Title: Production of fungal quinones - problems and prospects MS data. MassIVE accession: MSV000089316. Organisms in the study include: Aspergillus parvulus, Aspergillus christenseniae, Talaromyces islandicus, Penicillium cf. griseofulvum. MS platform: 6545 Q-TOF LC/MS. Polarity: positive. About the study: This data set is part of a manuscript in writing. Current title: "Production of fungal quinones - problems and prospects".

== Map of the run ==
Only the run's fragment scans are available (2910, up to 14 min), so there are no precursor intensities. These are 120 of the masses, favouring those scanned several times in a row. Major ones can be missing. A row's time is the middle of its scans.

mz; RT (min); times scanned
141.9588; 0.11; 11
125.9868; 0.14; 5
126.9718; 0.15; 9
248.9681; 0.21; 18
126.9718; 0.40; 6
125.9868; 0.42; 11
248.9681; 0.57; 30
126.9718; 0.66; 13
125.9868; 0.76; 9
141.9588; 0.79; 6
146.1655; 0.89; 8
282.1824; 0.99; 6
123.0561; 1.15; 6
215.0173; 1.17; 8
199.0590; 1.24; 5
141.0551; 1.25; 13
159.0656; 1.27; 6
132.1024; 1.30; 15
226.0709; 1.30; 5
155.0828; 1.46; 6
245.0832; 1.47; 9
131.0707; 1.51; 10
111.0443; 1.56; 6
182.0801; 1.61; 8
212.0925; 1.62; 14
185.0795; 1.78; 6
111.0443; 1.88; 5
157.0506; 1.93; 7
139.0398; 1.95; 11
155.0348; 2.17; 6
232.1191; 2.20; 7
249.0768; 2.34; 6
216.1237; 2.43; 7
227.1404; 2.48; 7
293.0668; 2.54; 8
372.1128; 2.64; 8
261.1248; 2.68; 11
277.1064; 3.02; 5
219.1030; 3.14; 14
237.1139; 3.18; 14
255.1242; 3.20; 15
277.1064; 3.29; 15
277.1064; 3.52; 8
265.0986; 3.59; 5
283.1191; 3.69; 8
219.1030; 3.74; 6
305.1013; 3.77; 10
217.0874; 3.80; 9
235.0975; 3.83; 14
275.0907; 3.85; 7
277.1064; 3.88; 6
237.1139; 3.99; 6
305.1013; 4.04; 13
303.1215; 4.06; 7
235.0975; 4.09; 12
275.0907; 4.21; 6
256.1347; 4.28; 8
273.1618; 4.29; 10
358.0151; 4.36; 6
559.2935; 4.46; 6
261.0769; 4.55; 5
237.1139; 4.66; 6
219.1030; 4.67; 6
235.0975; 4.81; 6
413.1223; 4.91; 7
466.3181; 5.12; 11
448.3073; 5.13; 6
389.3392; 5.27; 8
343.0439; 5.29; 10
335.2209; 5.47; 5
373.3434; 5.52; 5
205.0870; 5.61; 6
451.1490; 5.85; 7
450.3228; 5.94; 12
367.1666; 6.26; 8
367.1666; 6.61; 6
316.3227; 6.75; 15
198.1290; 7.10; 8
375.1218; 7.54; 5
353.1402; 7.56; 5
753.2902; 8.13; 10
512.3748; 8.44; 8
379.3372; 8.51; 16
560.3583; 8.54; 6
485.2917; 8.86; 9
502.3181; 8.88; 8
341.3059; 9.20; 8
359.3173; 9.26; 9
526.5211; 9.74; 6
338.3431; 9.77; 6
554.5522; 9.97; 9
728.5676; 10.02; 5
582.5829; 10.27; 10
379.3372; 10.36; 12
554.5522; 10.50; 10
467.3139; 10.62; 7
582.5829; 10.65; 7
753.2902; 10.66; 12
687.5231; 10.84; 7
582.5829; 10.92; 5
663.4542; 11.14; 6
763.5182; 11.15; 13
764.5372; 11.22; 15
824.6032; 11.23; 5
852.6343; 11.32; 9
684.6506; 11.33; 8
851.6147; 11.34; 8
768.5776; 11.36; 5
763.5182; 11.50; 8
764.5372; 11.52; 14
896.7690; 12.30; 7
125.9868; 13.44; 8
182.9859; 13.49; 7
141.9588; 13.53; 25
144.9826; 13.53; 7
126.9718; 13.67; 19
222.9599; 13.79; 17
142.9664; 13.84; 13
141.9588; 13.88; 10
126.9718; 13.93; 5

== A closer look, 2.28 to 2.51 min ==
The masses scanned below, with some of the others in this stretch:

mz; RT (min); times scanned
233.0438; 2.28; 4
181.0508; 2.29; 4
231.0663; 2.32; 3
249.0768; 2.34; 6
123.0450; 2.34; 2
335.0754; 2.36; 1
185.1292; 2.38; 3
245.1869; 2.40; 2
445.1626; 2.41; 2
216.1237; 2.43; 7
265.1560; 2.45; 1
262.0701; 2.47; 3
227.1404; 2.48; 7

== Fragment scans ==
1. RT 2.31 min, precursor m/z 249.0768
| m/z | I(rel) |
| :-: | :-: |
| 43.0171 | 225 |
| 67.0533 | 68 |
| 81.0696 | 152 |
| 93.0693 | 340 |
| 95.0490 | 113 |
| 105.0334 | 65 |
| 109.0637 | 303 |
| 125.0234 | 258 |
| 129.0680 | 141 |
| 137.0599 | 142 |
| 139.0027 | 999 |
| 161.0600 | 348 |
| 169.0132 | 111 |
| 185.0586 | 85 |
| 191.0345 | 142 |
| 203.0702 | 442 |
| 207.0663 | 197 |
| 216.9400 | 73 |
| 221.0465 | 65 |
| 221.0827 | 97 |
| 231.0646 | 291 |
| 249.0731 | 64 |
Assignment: Likely formula C13H12O5 ([M+H]+, ion C13H13O5+).
Annotated peaks:
m/z 249.0731 C13H13O5+ (precursor)
m/z 231.0646 C13H11O4+ (loss of H2O)
m/z 203.0702 C12H11O3+ (loss of CH2O2)
m/z 185.0586 C12H9O2+ (loss of CH2O2 + H2O)
m/z 169.0132 C7H5O5+ (loss of C6H8)
m/z 161.0600 C10H9O2+ (loss of C3H4O3)
m/z 137.0599 C8H9O2+
m/z 125.0234 C6H5O3+
m/z 109.0637 C7H9O+
m/z 105.0334 C7H5O+
m/z 95.0490 C6H7O+
m/z 93.0693 C7H9+
m/z 81.0696 C6H9+
m/z 67.0533 C5H7+
m/z 43.0171 C2H3O+

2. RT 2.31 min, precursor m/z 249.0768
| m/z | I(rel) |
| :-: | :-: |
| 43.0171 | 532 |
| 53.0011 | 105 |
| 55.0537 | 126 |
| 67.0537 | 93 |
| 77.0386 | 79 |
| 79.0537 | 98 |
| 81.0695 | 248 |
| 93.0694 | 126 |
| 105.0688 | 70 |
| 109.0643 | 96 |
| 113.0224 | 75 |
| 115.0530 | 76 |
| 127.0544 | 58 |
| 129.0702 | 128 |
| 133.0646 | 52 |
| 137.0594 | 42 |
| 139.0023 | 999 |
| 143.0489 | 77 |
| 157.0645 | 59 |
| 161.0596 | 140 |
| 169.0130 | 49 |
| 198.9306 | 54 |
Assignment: Likely formula C13H12O5 ([M+H]+, ion C13H13O5+).
Annotated peaks:
m/z 169.0130 C7H5O5+ (loss of C6H8)
m/z 161.0596 C10H9O2+ (loss of C3H4O3)
m/z 157.0645 C11H9O+ (loss of C2H4O4)
m/z 143.0489 C10H7O+
m/z 137.0594 C8H9O2+
m/z 133.0646 C9H9O+
m/z 129.0702 C10H9+
m/z 127.0544 C10H7+
m/z 115.0530 C9H7+
m/z 113.0224 C5H5O3+
m/z 109.0643 C7H9O+
m/z 105.0688 C8H9+
m/z 93.0694 C7H9+
m/z 81.0695 C6H9+
m/z 79.0537 C6H7+
m/z 77.0386 C6H5+
m/z 67.0537 C5H7+
m/z 55.0537 C4H7+
m/z 53.0011 C3HO+
m/z 43.0171 C2H3O+

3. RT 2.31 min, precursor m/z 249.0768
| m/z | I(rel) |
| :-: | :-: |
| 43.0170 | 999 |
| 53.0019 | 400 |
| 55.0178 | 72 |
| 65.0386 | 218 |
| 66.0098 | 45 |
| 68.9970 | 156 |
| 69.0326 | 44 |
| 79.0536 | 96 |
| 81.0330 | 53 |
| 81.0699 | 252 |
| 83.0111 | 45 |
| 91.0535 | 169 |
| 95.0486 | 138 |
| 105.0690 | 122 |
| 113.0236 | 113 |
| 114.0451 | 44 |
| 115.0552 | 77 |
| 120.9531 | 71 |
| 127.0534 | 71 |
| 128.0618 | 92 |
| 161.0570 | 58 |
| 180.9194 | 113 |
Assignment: Likely formula C13H12O5 ([M+H]+, ion C13H13O5+).
Annotated peaks:
m/z 127.0534 C10H7+
m/z 113.0236 C5H5O3+
m/z 105.0690 C8H9+
m/z 95.0486 C6H7O+
m/z 91.0535 C7H7+
m/z 81.0699 C6H9+
m/z 81.0330 C5H5O+
m/z 79.0536 C6H7+
m/z 69.0326 C4H5O+
m/z 68.9970 C3HO2+
m/z 65.0386 C5H5+
m/z 55.0178 C3H3O+
m/z 53.0019 C3HO+
m/z 43.0170 C2H3O+

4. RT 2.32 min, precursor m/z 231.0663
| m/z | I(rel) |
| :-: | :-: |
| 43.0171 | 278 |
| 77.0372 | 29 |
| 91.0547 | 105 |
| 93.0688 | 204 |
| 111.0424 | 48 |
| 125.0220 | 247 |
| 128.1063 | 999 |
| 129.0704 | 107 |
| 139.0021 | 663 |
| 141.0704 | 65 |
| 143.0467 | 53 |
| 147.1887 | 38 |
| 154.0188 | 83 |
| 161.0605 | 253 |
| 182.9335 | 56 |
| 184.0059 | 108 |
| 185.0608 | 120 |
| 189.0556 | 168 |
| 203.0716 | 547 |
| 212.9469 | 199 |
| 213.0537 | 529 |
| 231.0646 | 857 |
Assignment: Appears at about the same time as scan 1, and the two masses fit one molecule, C13H12O5, as [M+H]+ there and [M+H-H2O]+ here. That would make the ion C13H11O4+.

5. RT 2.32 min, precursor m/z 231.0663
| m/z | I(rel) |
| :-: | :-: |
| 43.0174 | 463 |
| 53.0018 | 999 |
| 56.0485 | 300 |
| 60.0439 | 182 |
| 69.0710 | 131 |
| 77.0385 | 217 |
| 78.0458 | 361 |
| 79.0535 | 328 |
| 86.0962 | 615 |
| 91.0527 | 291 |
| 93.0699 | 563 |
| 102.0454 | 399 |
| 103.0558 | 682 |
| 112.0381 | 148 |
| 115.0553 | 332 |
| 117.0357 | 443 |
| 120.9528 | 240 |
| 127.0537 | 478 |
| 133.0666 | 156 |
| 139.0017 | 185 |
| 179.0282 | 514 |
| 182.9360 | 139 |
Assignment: Comes out with scan 1, and together they fit one molecule, C13H12O5, as [M+H]+ there and [M+H-H2O]+ here. Without that clue: Low-mass fragments fit 127.0537 C10H7+, 93.0699 C7H9+, 79.0535 C6H7+, 77.0385 C6H5+, 43.0174 C2H3O+. Formula: undetermined. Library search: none.

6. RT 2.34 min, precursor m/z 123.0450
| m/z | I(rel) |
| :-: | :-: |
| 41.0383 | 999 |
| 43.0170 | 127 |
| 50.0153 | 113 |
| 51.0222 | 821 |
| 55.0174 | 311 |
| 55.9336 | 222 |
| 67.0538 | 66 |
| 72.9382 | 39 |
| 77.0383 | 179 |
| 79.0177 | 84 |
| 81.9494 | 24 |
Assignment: Likely formula C7H6O2 ([M+H]+, ion C7H7O2+).
Annotated peaks:
m/z 79.0177 C5H3O+ (loss of C2H4O)
m/z 77.0383 C6H5+ (loss of CH2O2)
m/z 67.0538 C5H7+ (loss of C2O2)
m/z 55.0174 C3H3O+ (loss of C4H4O)
m/z 51.0222 C4H3+ (loss of C3H4O2)
m/z 50.0153 C4H2+•
m/z 43.0170 C2H3O+ (loss of C5H4O)
m/z 41.0383 C3H5+ (loss of C4H2O2)
Candidates for C7H6O2 [M+H]+, with the chance of each:
4-hydroxybenzaldehyde, O=Cc1ccc(O)cc1: 9%
5-ethenylpyran-2-one, C=Cc1ccc(=O)oc1: 6%
C=Cc1ccoc(=O)c1 (in silico): 4%
3-(2-Furanyl)-2-propenal, O=CC=Cc1ccco1: 3%
other: 78%

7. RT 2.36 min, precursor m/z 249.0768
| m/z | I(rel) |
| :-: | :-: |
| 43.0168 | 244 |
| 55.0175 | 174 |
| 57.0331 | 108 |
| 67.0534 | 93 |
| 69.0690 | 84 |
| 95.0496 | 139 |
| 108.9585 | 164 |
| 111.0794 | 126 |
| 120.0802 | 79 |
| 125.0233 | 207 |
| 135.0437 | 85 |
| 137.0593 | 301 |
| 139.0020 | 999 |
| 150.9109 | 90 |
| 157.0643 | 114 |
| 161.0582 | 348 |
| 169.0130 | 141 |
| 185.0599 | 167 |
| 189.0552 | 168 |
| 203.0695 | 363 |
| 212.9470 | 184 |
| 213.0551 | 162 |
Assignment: Likely formula C13H12O5 ([M+H]+, ion C13H13O5+).
Annotated peaks:
m/z 213.0551 C13H9O3+ (loss of 2 H2O)
m/z 203.0695 C12H11O3+ (loss of CH2O2)
m/z 185.0599 C12H9O2+ (loss of CH2O2 + H2O)
m/z 169.0130 C7H5O5+ (loss of C6H8)
m/z 161.0582 C10H9O2+ (loss of C3H4O3)
m/z 157.0643 C11H9O+ (loss of C2H4O4)
m/z 137.0593 C8H9O2+
m/z 135.0437 C8H7O2+
m/z 125.0233 C6H5O3+
m/z 95.0496 C6H7O+
m/z 69.0690 C5H9+
m/z 67.0534 C5H7+
m/z 57.0331 C3H5O+
m/z 55.0175 C3H3O+
m/z 43.0168 C2H3O+

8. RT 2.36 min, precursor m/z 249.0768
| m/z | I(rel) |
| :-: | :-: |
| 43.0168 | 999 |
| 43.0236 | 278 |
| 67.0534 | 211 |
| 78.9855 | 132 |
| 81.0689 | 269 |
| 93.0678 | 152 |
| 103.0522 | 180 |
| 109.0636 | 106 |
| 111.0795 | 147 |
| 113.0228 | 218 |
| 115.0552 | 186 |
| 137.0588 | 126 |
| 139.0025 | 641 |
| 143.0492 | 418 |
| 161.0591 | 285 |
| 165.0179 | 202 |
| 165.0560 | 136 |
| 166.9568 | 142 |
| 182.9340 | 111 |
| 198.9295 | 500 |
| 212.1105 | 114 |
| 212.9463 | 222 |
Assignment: Best ion formula, uncertain: C13H13O5+.
Annotated peaks:
m/z 165.0179 C8H5O4+ (loss of C5H8O)
m/z 161.0591 C10H9O2+ (loss of C3H4O3)
m/z 143.0492 C10H7O+
m/z 137.0588 C8H9O2+
m/z 113.0228 C5H5O3+
m/z 109.0636 C7H9O+
m/z 81.0689 C6H9+
m/z 67.0534 C5H7+
m/z 43.0168 C2H3O+

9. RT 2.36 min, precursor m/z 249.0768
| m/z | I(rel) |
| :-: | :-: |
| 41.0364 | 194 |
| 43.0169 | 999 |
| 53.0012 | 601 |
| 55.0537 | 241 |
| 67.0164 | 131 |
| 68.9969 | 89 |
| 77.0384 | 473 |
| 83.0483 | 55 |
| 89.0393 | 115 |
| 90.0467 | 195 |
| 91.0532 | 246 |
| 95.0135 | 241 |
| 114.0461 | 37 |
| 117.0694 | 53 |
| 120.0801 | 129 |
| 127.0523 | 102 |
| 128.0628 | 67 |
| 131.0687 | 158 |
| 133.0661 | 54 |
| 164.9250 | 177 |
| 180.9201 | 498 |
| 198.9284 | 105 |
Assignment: Low-mass fragments fit 120.0801 C8H10N+, 117.0694 C9H9+, 91.0532 C7H7+, 77.0384 C6H5+, 55.0537 C4H7+, 43.0169 C2H3O+. Formula: undetermined. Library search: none.

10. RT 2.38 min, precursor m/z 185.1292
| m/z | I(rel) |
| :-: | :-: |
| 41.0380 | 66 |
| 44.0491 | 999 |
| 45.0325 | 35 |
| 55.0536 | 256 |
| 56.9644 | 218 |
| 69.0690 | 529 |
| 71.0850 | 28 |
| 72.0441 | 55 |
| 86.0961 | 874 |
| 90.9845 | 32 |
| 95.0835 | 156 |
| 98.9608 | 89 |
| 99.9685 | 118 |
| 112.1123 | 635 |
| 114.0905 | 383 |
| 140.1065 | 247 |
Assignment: Composition C9H17N2O2+; not identified further. Likely class: Carboxylic acids and derivatives.
Annotated peaks:
m/z 140.1065 C8H14NO+ (loss of CH3NO)
m/z 114.0905 C6H12NO+ (loss of C3H5NO)
m/z 112.1123 C7H14N+ (loss of C2H3NO2)
m/z 86.0961 C5H12N+ (loss of C4H5NO2)
m/z 72.0441 C3H6NO+
m/z 69.0690 C5H9+
m/z 55.0536 C4H7+
m/z 44.0491 C2H6N+
m/z 41.0380 C3H5+

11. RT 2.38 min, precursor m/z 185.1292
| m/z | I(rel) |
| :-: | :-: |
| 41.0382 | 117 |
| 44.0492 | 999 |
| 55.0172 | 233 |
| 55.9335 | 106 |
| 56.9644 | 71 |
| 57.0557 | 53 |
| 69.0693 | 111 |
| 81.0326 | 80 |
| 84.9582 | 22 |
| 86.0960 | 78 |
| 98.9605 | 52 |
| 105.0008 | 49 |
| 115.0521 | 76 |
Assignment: Likely formula C9H16N2O2 ([M+H]+, ion C9H17N2O2+).
Annotated peaks:
m/z 86.0960 C5H12N+ (loss of C4H5NO2)
m/z 81.0326 C5H5O+
m/z 69.0693 C5H9+
m/z 55.0172 C3H3O+
m/z 44.0492 C2H6N+
m/z 41.0382 C3H5+

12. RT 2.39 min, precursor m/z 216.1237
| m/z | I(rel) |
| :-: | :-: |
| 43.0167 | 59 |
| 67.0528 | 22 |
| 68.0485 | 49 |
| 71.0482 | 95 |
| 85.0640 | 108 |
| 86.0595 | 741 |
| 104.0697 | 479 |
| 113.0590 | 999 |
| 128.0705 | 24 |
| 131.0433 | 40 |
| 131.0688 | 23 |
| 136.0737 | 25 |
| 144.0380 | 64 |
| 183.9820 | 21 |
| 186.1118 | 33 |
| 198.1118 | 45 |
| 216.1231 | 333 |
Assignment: Likely formula C10H17NO4 ([M+H]+, ion C10H18NO4+). Likely class: Carboxylic acids and derivatives.
Annotated peaks:
m/z 216.1231 C10H18NO4+ (precursor)
m/z 198.1118 C10H16NO3+ (loss of H2O)
m/z 113.0590 C6H9O2+
m/z 104.0697 C4H10NO2+
m/z 86.0595 C4H8NO+
m/z 85.0640 C5H9O+
m/z 71.0482 C4H7O+
m/z 68.0485 C4H6N+
m/z 43.0167 C2H3O+
Candidates for C10H17NO4 [M+H]+, with the chance of each:
Fuscoatramide, CC(=CC(=O)NCCCC(=O)O)CCO: 22%
CC(=O)CCCC(=O)NCCCC(=O)O (in silico): 5%
other: 73%

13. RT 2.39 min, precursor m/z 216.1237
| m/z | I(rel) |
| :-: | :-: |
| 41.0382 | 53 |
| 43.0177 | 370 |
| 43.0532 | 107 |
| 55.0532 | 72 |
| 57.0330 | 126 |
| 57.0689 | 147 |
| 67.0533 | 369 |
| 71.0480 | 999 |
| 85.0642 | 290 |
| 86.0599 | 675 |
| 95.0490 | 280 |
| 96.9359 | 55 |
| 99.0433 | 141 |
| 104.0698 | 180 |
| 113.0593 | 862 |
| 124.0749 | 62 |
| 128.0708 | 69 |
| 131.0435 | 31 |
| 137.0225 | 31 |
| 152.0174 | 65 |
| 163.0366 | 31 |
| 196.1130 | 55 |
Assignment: Composition C10H18NO4+; not identified further.
Annotated peaks:
m/z 128.0708 C6H10NO2+ (loss of C4H8O2)
m/z 124.0749 C7H10NO+ (loss of C3H8O3)
m/z 113.0593 C6H9O2+
m/z 104.0698 C4H10NO2+
m/z 99.0433 C5H7O2+
m/z 95.0490 C6H7O+
m/z 86.0599 C4H8NO+
m/z 85.0642 C5H9O+
m/z 71.0480 C4H7O+
m/z 67.0533 C5H7+
m/z 57.0689 C4H9+
m/z 57.0330 C3H5O+
m/z 55.0532 C4H7+
m/z 43.0532 C3H7+
m/z 43.0177 C2H3O+
m/z 41.0382 C3H5+

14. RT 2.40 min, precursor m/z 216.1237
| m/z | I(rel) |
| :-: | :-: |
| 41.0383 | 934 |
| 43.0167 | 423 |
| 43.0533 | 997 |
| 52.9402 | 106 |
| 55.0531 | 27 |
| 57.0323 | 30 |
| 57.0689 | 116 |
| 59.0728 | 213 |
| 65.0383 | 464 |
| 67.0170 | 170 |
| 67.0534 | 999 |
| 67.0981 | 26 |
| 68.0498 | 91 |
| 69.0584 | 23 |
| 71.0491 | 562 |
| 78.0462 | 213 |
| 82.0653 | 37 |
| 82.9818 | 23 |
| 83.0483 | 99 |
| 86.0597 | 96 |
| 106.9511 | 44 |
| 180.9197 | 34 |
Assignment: Likely formula C10H17NO4 ([M+H]+, ion C10H18NO4+).
Annotated peaks:
m/z 86.0597 C4H8NO+
m/z 83.0483 C5H7O+
m/z 78.0462 C6H6+•
m/z 71.0491 C4H7O+
m/z 68.0498 C4H6N+
m/z 67.0534 C5H7+
m/z 67.0170 C4H3O+
m/z 65.0383 C5H5+
m/z 57.0689 C4H9+
m/z 43.0533 C3H7+
m/z 41.0383 C3H5+

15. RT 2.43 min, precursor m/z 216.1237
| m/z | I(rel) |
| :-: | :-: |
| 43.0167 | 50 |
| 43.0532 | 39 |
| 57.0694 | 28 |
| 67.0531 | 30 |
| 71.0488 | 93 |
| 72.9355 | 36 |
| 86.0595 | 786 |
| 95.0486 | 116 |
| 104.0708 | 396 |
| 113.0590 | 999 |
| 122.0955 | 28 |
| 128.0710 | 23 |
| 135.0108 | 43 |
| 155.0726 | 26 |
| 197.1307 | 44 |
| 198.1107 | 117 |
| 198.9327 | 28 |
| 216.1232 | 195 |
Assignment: Likely formula C10H17NO4 ([M+H]+, ion C10H18NO4+). Likely class: Carboxylic acids and derivatives.
Annotated peaks:
m/z 216.1232 C10H18NO4+ (precursor)
m/z 198.1107 C10H16NO3+ (loss of H2O)
m/z 113.0590 C6H9O2+
m/z 104.0708 C4H10NO2+
m/z 95.0486 C6H7O+
m/z 86.0595 C4H8NO+
m/z 71.0488 C4H7O+
m/z 43.0167 C2H3O+
Candidates for C10H17NO4 [M+H]+, with the chance of each:
Fuscoatramide, CC(=CC(=O)NCCCC(=O)O)CCO: 22%
CC(=O)CCCC(=O)NCCCC(=O)O (in silico): 5%
other: 73%

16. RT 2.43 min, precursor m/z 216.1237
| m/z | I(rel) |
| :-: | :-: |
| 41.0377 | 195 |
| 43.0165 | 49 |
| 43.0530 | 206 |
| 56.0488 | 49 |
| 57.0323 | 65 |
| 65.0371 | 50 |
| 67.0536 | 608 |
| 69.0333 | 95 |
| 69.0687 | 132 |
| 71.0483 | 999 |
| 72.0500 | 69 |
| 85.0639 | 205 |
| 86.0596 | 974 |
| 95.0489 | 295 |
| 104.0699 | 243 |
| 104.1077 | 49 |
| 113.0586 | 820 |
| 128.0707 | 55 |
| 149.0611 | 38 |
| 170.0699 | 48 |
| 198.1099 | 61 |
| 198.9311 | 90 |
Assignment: Likely formula C10H17NO4 ([M+H]+, ion C10H18NO4+). Likely class: Carboxylic acids and derivatives.
Annotated peaks:
m/z 128.0707 C6H10NO2+ (loss of C4H8O2)
m/z 113.0586 C6H9O2+
m/z 104.0699 C4H10NO2+
m/z 95.0489 C6H7O+
m/z 86.0596 C4H8NO+
m/z 85.0639 C5H9O+
m/z 71.0483 C4H7O+
m/z 69.0687 C5H9+
m/z 69.0333 C4H5O+
m/z 67.0536 C5H7+
m/z 56.0488 C3H6N+
m/z 41.0377 C3H5+
Candidates for C10H17NO4 [M+H]+, with the chance of each:
Fuscoatramide, CC(=CC(=O)NCCCC(=O)O)CCO: 22%
CC(=O)CCCC(=O)NCCCC(=O)O (in silico): 5%
other: 73%

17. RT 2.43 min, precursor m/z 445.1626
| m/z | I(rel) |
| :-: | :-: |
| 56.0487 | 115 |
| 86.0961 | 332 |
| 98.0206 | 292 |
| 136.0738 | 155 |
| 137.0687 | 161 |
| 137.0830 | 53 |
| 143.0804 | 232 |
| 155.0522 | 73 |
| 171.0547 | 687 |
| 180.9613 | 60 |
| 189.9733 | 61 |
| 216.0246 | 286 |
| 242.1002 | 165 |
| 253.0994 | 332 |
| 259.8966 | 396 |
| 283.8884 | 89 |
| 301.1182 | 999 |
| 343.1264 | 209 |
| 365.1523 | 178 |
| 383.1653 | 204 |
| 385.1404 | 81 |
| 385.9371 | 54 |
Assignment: Best ion formula, uncertain: C17H30N2NaO8S+. Another ion of the same compound would help confirm this.
Annotated peaks:
m/z 383.1653 C17H28NaO8+ (loss of H2N2S)
m/z 253.0994 C12H17N2O2S+
m/z 155.0522 C8H11OS+
m/z 143.0804 C6H11N2O2+
m/z 137.0687 C5H10N2NaO+
m/z 136.0738 C6H11NNaO+
m/z 98.0206 C2H5NNaO2+
m/z 86.0961 C5H12N+
m/z 56.0487 C3H6N+

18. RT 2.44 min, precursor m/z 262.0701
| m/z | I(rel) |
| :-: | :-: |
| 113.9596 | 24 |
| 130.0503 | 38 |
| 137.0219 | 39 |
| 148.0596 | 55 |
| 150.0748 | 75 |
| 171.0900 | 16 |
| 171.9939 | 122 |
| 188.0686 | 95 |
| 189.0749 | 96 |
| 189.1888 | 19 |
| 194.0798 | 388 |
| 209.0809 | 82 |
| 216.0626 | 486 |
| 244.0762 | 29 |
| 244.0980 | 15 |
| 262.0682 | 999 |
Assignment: Best ion formula, uncertain: C11H13NNaO5+.
Annotated peaks:
m/z 262.0682 C11H13NNaO5+ (precursor)
m/z 216.0626 C10H11NNaO3+ (loss of CH2O2)
m/z 209.0809 C11H13O4+ (loss of NNaO)
m/z 194.0798 C10H12NO3+ (loss of CHNaO2)
m/z 148.0596 C5H10NO4+
m/z 137.0219 C7H5O3+
m/z 130.0503 C5H8NO3+

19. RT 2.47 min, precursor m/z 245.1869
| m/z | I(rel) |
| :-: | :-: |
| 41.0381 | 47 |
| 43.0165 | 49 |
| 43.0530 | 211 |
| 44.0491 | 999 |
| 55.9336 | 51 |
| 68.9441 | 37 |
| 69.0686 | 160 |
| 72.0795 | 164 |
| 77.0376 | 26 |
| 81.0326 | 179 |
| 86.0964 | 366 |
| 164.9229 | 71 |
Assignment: [M+H]+ of C12H24N2O3; a weak lead is Leucylleucine, CC(C)CC(N)C(=O)NC(CC(C)C)C(=O)O or something close to it. Likely class: Carboxylic acids and derivatives.
Annotated peaks:
m/z 86.0964 C5H12N+
m/z 81.0326 C5H5O+
m/z 44.0491 C2H6N+
m/z 41.0381 C3H5+

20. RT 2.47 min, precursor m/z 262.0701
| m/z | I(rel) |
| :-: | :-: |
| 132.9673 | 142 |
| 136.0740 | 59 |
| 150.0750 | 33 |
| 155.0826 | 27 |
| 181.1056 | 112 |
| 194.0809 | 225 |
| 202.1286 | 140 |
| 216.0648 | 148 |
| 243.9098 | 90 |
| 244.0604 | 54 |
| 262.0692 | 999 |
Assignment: Best ion formula, uncertain: C11H13NNaO5+. This scan alone may not settle the call.

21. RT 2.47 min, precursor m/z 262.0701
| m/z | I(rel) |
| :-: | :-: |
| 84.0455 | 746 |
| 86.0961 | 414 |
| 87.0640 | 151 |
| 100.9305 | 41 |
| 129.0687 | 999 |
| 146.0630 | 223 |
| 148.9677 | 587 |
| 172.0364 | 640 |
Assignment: Best ion formula, uncertain: C11H13NNaO5+. This scan alone may not settle the call.

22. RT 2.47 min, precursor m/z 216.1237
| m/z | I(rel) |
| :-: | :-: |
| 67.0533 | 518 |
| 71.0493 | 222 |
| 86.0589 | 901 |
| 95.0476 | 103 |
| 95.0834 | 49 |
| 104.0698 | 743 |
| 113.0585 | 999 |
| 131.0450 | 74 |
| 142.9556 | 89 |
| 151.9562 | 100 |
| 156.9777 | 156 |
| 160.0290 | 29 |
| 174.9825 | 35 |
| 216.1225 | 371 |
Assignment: Likely formula C10H17NO4 ([M+H]+, ion C10H18NO4+). Likely class: Carboxylic acids and derivatives.
Annotated peaks:
m/z 216.1225 C10H18NO4+ (precursor)
m/z 113.0585 C6H9O2+
m/z 104.0698 C4H10NO2+
m/z 86.0589 C4H8NO+
m/z 71.0493 C4H7O+
m/z 67.0533 C5H7+
Candidates for C10H17NO4 [M+H]+, with the chance of each:
Fuscoatramide, CC(=CC(=O)NCCCC(=O)O)CCO: 22%
CC(=O)CCCC(=O)NCCCC(=O)O (in silico): 5%
other: 73%

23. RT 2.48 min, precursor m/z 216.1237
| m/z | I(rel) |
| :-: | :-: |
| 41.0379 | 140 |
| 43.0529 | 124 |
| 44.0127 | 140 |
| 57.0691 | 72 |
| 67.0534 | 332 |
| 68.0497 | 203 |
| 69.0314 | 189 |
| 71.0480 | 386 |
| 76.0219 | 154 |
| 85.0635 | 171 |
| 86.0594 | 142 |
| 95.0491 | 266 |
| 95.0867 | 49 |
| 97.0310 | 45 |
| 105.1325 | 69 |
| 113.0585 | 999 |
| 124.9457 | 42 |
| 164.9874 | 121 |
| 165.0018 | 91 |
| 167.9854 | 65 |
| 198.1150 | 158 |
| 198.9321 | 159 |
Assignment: Composition C10H18NO4+; not identified further.
Annotated peaks:
m/z 113.0585 C6H9O2+
m/z 95.0491 C6H7O+
m/z 86.0594 C4H8NO+
m/z 85.0635 C5H9O+
m/z 71.0480 C4H7O+
m/z 68.0497 C4H6N+
m/z 67.0534 C5H7+
m/z 57.0691 C4H9+
m/z 44.0127 CH2NO+
m/z 41.0379 C3H5+
Candidates, with the chance of each:
Ethylene glycol dimethacrylate, C=C(C)C(=O)OCCOC(=O)C(=C)C as [M+NH4]+: 10%
(3-methyl-6-oxooxan-3-yl) 2-methylprop-2-enoate, C=C(C)C(=O)OC1(C)CCC(=O)OC1 as [M+NH4]+: 9%
Fuscoatramide, CC(=CC(=O)NCCCC(=O)O)CCO as [M+H]+: 8%
(4-methyl-2-oxooxan-4-yl) 2-methylprop-2-enoate, C=C(C)C(=O)OC1(C)CCOC(=O)C1 as [M+NH4]+: 5%
other: 68%

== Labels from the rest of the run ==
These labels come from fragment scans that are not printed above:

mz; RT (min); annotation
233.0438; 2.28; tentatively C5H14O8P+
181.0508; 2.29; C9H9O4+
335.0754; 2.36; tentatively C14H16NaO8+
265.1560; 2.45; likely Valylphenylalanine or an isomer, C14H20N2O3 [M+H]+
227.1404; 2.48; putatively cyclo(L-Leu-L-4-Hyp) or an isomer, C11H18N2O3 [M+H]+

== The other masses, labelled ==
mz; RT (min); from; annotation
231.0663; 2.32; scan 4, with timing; probably [M+H-H2O]+ of the molecule that gives 249.0768 (C13H12O5)
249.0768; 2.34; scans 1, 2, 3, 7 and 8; probably C13H12O5 [M+H]+
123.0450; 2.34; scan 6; probably C7H6O2 [M+H]+
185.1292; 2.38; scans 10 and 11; probably C9H16N2O2 [M+H]+
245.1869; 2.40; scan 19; tentatively Leucylleucine or an isomer, C12H24N2O3 [M+H]+
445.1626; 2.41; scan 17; tentatively C17H30N2NaO8S+
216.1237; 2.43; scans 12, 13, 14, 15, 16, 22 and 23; probably C10H17NO4 [M+H]+
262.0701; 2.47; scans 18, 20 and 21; tentatively C11H13NNaO5+

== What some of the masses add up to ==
- At 2.34 min, 2 masses probably come from one molecule, C13H12O5: 249.0768 [M+H]+ and 231.0663 [M+H-H2O]+.